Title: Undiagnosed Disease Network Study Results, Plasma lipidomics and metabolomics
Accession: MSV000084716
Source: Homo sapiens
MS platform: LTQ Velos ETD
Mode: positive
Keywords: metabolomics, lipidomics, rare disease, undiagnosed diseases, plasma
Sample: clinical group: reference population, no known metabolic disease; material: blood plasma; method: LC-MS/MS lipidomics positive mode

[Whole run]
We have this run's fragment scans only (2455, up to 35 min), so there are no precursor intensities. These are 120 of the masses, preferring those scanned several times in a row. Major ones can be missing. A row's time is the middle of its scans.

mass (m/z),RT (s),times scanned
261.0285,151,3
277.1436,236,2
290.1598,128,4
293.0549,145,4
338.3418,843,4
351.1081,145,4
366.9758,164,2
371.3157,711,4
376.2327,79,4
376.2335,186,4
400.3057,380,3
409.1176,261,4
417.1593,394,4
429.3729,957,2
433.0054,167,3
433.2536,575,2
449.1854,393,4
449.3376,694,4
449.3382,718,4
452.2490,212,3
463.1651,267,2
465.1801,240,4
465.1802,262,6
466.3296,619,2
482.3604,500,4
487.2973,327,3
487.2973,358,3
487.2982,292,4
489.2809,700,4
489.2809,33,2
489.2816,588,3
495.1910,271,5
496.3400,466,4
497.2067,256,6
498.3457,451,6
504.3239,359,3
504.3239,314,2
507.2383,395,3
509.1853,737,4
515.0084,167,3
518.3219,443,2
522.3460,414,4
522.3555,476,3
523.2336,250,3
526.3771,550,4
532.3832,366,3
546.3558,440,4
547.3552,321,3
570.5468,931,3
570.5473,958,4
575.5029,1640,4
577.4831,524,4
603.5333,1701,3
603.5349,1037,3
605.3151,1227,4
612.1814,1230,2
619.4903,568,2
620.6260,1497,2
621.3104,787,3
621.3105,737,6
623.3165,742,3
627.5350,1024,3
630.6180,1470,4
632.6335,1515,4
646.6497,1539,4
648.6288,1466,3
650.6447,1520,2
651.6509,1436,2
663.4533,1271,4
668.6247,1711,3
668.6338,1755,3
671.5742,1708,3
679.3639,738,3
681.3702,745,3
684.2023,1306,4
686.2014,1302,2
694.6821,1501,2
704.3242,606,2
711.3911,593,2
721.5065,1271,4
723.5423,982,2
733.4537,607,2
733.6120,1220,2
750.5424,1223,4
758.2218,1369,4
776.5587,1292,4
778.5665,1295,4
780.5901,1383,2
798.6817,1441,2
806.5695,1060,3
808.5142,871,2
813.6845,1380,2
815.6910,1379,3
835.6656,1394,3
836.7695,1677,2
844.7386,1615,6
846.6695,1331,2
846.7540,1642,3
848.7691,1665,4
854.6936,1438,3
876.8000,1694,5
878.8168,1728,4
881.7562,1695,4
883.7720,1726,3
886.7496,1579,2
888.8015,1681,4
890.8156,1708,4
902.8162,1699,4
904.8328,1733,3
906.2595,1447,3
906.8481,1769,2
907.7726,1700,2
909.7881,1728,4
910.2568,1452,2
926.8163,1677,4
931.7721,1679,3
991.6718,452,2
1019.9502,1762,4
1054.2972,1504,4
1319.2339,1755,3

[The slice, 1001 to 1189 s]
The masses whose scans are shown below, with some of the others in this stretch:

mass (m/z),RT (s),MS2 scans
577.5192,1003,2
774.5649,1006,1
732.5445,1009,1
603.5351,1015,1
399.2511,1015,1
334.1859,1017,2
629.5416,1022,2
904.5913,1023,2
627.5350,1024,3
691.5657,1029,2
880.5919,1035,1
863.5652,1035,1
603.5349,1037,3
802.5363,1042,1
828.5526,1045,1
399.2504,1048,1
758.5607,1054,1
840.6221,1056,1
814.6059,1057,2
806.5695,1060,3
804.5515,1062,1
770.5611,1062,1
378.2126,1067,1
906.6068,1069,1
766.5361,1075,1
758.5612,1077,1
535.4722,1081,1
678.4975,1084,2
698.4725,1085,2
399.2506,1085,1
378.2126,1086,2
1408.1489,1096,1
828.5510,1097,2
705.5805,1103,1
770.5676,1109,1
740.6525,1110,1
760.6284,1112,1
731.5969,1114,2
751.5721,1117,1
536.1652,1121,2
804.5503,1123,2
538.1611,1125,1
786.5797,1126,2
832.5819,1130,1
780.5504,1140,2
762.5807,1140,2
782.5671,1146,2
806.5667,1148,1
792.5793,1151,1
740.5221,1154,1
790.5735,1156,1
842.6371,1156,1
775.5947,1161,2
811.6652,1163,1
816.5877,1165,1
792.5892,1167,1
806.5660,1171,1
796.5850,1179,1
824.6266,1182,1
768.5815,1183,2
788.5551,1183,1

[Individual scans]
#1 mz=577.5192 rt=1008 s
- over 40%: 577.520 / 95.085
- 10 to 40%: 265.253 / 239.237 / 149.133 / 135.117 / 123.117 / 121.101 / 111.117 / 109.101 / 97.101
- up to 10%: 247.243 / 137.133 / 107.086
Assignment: The ion is C37H69O4+. Likely class: Glycerolipids.
Annotated peaks:
95.085 C7H11+
97.101 C7H13+
107.086 C8H11+
109.101 C8H13+
111.117 C8H15+
121.101 C9H13+
123.117 C9H15+
135.117 C10H15+
137.133 C10H17+
149.133 C11H17+
239.237 C16H31O+
247.243 C18H31+
265.253 C18H33O+
577.520 precursor

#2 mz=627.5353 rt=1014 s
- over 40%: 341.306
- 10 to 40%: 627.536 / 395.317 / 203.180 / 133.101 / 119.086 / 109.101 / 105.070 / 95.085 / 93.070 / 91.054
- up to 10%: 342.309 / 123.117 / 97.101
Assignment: Best ion formula, uncertain: C41H71O4+.
Annotated peaks:
91.054 C7H7+
93.070 C7H9+
95.085 C7H11+
97.101 C7H13+
105.070 C8H9+
109.101 C8H13+
119.086 C9H11+
123.117 C9H15+
133.101 C10H13+
203.180 C15H23+
341.306 C21H41O3+
395.317 C24H43O4+
627.536 precursor

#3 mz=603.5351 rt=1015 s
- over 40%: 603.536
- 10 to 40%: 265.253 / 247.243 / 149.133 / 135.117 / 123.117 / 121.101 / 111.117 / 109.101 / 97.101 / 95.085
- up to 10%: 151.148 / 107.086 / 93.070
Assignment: Likely formula C39H72O5 ([M+H-H2O]+, ion C39H71O4+). Likely class: Glycerolipids.
Annotated peaks:
93.070 C7H9+
95.085 C7H11+
97.101 C7H13+
107.086 C8H11+
109.101 C8H13+
111.117 C8H15+
121.101 C9H13+
123.117 C9H15+
135.117 C10H15+
149.133 C11H17+
151.148 C11H19+
247.243 C18H31+
265.253 C18H33O+
603.536 precursor

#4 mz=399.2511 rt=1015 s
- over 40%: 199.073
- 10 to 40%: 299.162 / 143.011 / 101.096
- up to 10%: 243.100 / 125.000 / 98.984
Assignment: Level 3: C18H39O7P | [M+H]+ | Tri(butoxyethyl)phosphate or isomer | CCCCOCCOP(=O)(OCCOCCCC)OCCOCCCC. Class: Organic acids and derivatives / Organic phosphoric acids and derivatives.
Annotated peaks:
98.984 H4O4P+
101.096 C6H13O+
125.000 C2H6O4P+
143.011 C2H8O5P+
199.073 C6H16O5P+
243.100 C8H20O6P+
299.162 C12H28O6P+

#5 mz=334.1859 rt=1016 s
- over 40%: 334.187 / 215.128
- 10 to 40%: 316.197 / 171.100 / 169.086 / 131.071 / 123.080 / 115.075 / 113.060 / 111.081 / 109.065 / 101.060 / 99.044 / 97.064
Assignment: Best ion formula, uncertain: C15H28NO7+. The call may need more than this one scan.
Annotated peaks:
97.064 C6H9O+
99.044 C5H7O2+
101.060 C5H9O2+
109.065 C7H9O+
111.081 C7H11O+
113.060 C6H9O2+
115.075 C6H11O2+
123.080 C8H11O+
131.071 C6H11O3+
169.086 C9H13O3+
215.128 C11H19O4+
334.187 precursor

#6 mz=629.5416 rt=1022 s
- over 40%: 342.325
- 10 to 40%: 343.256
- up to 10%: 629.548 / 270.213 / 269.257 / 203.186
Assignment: Best ion formula, uncertain: C41H71O4+. What was isolated is the M+2 isotope of that ion.

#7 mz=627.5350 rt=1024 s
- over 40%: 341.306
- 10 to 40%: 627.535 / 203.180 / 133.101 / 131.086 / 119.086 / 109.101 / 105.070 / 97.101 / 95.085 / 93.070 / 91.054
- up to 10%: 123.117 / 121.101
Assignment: The ion is C41H71O4+. Likely class: Glycerolipids.
Annotated peaks:
91.054 C7H7+
93.070 C7H9+
95.085 C7H11+
97.101 C7H13+
105.070 C8H9+
109.101 C8H13+
119.086 C9H11+
121.101 C9H13+
123.117 C9H15+
131.086 C10H11+
133.101 C10H13+
203.180 C15H23+
341.306 C21H41O3+
627.535 precursor

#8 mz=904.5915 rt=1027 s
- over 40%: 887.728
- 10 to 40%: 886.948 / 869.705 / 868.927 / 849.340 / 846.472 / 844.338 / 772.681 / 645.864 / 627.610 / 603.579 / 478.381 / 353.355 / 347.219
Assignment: Best ion formula, uncertain: C47H87NO13P+. Some main peaks are unassigned, so the spectrum may be mixed.

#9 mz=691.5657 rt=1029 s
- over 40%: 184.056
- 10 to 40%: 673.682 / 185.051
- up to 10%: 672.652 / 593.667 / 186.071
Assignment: Reads as inorganic or metal-containing ion. A better scan would help confirm this.

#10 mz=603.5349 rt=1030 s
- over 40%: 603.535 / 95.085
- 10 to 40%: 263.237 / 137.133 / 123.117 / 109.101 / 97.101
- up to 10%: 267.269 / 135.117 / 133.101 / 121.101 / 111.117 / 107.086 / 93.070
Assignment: Likely formula C39H72O5 ([M+H-H2O]+, ion C39H71O4+). Likely class: Glycerolipids.
Annotated peaks:
93.070 C7H9+
95.085 C7H11+
97.101 C7H13+
107.086 C8H11+
109.101 C8H13+
111.117 C8H15+
121.101 C9H13+
123.117 C9H15+
133.101 C10H13+
135.117 C10H15+
137.133 C10H17+
263.237 C18H31O+
267.269 C18H35O+
603.535 precursor

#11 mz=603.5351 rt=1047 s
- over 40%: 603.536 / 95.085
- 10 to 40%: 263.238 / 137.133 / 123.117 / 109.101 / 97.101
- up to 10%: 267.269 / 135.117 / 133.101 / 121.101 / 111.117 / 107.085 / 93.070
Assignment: Likely formula C39H72O5 ([M+H-H2O]+, ion C39H71O4+). Likely class: Glycerolipids.
Annotated peaks:
93.070 C7H9+
95.085 C7H11+
97.101 C7H13+
107.085 C8H11+
109.101 C8H13+
111.117 C8H15+
121.101 C9H13+
123.117 C9H15+
133.101 C10H13+
135.117 C10H15+
137.133 C10H17+
263.238 C18H31O+
267.269 C18H35O+
603.536 precursor

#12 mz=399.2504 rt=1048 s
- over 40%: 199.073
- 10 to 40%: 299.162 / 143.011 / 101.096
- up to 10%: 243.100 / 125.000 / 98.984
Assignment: Formula C18H39O7P, ion [M+H]+. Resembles Tri(butoxyethyl)phosphate (CCCCOCCOP(=O)(OCCOCCCC)OCCOCCCC) but not peak for peak; possibly an isomer. Compound class: Organic acids and derivatives > Organic phosphoric acids and derivatives.
Annotated peaks:
98.984 H4O4P+
101.096 C6H13O+
125.000 C2H6O4P+
143.011 C2H8O5P+
199.073 C6H16O5P+
243.100 C8H20O6P+
299.162 C12H28O6P+

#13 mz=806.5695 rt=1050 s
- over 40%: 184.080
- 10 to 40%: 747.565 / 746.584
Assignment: Best ion formula, uncertain: C46H81NO8P+.

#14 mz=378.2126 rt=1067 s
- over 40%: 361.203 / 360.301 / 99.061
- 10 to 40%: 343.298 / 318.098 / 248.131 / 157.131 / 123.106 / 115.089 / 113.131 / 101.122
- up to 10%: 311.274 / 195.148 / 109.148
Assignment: Best ion formula, uncertain: C17H32NO8+. A better scan would help confirm this.

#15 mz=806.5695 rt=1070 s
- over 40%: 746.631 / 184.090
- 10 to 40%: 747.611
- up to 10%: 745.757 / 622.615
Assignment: Best ion formula, uncertain: C46H81NO8P+. A better scan would help confirm this.

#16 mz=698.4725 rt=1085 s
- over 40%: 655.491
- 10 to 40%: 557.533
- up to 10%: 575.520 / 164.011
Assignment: The ion is C36H70NNaO8P+. A better scan would help confirm this. Some main peaks are unassigned, so the spectrum may be mixed.

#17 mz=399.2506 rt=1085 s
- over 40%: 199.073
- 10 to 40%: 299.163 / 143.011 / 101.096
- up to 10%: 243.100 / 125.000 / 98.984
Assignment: Formula C18H39O7P, ion [M+H]+. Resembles Tri(butoxyethyl)phosphate (CCCCOCCOP(=O)(OCCOCCCC)OCCOCCCC) but not peak for peak; possibly an isomer. Class: Organic acids and derivatives > Organic phosphoric acids and derivatives.
Annotated peaks:
98.984 H4O4P+
101.096 C6H13O+
125.000 C2H6O4P+
143.011 C2H8O5P+
199.073 C6H16O5P+
243.100 C8H20O6P+
299.163 C12H28O6P+

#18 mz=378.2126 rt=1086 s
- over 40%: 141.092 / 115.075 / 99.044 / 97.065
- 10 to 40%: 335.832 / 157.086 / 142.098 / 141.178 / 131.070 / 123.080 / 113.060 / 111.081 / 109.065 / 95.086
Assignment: Best ion formula, uncertain: C17H32NO8+. The call may need more than this one scan.
Annotated peaks:
95.086 C7H11+
97.065 C6H9O+
99.044 C5H7O2+
109.065 C7H9O+
111.081 C7H11O+
113.060 C6H9O2+
115.075 C6H11O2+
123.080 C8H11O+
131.070 C6H11O3+
141.092 C8H13O2+
157.086 C8H13O3+

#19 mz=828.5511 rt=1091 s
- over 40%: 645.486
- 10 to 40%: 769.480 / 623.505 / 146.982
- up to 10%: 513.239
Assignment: Likely formula C46H80NO8P ([M+Na]+, ion C46H80NNaO8P+). Likely class: Glycerophospholipids.
Annotated peaks:
146.982 C2H5NaO4P+
513.239 C27H39NaO6P+
623.505 C41H67O4+
769.480 C43H71NaO8P+ loss of C3H9N

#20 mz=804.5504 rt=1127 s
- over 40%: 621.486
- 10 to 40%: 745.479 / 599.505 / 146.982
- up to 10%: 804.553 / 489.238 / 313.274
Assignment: Likely formula C44H80NO8P ([M+Na]+, ion C44H80NNaO8P+). Likely class: Glycerophospholipids.
Annotated peaks:
146.982 C2H5NaO4P+
313.274 C19H37O3+
489.238 C25H39NaO6P+
599.505 C39H67O4+
745.479 C41H71NaO8P+ loss of C3H9N
804.553 precursor

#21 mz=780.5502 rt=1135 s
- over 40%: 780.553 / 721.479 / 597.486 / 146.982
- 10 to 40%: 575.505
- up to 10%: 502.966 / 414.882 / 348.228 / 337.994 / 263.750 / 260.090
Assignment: Likely formula C42H80NO8P ([M+Na]+, ion C42H80NNaO8P+). Likely class: Glycerophospholipids.
Annotated peaks:
146.982 C2H5NaO4P+
348.228 C15H36NNaO4P+
575.505 C37H67O4+
721.479 C39H71NaO8P+ loss of C3H9N
780.553 precursor

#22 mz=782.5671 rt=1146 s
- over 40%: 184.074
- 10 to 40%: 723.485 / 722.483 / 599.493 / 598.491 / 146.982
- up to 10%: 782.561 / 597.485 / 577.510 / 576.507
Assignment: Best ion formula, uncertain: C42H82NNaO8P+. Likely class: Glycerophospholipids.
Annotated peaks:
146.982 C2H5NaO4P+
782.561 precursor

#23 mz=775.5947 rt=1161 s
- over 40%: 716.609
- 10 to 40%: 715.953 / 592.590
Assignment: Best ion formula, uncertain: C42H84N2O8P+.

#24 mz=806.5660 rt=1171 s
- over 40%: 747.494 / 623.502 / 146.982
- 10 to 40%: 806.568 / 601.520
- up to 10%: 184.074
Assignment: Likely the lipid PC 36:3 (C44H82NO8P, [M+Na]+).
Annotated peaks:
146.982 C2H5NaO4P+
601.520 C39H69O4+
747.494 C41H73NaO8P+ loss of C3H9N
806.568 precursor

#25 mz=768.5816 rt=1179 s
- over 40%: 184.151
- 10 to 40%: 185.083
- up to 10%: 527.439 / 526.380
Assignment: Best ion formula, uncertain: C44H81NO7P+. What was isolated is the M+2 isotope of that ion.

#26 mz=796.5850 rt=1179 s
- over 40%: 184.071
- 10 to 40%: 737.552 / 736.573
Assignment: Best ion formula, uncertain: C45H83NO8P+.

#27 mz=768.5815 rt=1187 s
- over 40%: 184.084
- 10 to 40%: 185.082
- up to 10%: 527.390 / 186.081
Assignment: Best ion formula, uncertain: C44H81NO7P+. What was isolated is the M+2 isotope of that ion.

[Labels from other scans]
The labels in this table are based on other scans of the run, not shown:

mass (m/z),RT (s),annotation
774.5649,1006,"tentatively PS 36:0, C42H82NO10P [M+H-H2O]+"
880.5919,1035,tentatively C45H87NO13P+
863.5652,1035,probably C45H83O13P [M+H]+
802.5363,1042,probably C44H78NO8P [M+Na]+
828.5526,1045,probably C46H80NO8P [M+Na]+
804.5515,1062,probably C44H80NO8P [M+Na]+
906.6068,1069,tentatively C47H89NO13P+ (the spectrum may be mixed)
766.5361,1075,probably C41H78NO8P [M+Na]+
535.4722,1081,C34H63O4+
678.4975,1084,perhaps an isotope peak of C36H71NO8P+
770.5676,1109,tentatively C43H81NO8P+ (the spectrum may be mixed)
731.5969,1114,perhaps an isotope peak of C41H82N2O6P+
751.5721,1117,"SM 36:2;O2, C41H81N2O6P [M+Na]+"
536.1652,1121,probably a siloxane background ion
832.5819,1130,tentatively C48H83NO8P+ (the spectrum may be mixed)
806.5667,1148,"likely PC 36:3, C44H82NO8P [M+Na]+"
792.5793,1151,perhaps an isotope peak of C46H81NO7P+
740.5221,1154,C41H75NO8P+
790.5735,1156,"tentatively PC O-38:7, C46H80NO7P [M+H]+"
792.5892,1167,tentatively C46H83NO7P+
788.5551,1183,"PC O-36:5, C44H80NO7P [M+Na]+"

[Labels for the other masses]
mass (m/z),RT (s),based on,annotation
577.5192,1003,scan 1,C37H69O4+
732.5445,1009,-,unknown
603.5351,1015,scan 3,probably C39H72O5 [M+H-H2O]+
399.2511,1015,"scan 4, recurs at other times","tentatively Tri(butoxyethyl)phosphate or an isomer, C18H39O7P [M+H]+, usually a lab contaminant (perhaps background, or a peak's tail)"
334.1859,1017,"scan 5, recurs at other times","tentatively C15H28NO7+ (perhaps background, or a peak's tail)"
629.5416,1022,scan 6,perhaps an isotope peak of C41H71O4+
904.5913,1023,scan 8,tentatively C47H87NO13P+ (the spectrum may be mixed)
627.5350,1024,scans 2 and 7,tentatively C41H71O4+
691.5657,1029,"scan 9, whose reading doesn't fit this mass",unknown
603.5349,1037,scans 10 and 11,probably C39H72O5 [M+H-H2O]+
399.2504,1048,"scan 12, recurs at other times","tentatively Tri(butoxyethyl)phosphate or an isomer, C18H39O7P [M+H]+, usually a lab contaminant (perhaps background, or a peak's tail)"
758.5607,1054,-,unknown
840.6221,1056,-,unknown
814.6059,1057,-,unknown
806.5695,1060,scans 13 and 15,tentatively C46H81NO8P+
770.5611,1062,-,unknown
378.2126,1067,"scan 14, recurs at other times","tentatively C17H32NO8+ (perhaps background, or a peak's tail)"
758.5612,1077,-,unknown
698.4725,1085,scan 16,probably C36H70NNaO8P+ (the spectrum may be mixed)
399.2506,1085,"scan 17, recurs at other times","tentatively Tri(butoxyethyl)phosphate or an isomer, C18H39O7P [M+H]+, usually a lab contaminant (perhaps background, or a peak's tail)"
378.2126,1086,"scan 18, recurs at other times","tentatively C17H32NO8+ (perhaps background, or a peak's tail)"
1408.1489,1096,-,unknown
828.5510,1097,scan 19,probably C46H80NO8P [M+Na]+
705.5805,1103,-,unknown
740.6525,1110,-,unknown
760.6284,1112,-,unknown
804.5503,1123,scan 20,probably C44H80NO8P [M+Na]+
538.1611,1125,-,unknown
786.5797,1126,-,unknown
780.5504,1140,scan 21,probably C42H80NO8P [M+Na]+
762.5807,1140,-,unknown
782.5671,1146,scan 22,tentatively C42H82NNaO8P+
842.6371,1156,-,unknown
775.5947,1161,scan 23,tentatively C42H84N2O8P+
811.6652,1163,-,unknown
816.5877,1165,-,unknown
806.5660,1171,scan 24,"likely PC 36:3, C44H82NO8P [M+Na]+"
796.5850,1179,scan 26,tentatively C45H83NO8P+
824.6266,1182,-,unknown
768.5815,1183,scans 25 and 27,perhaps an isotope peak of C44H81NO7P+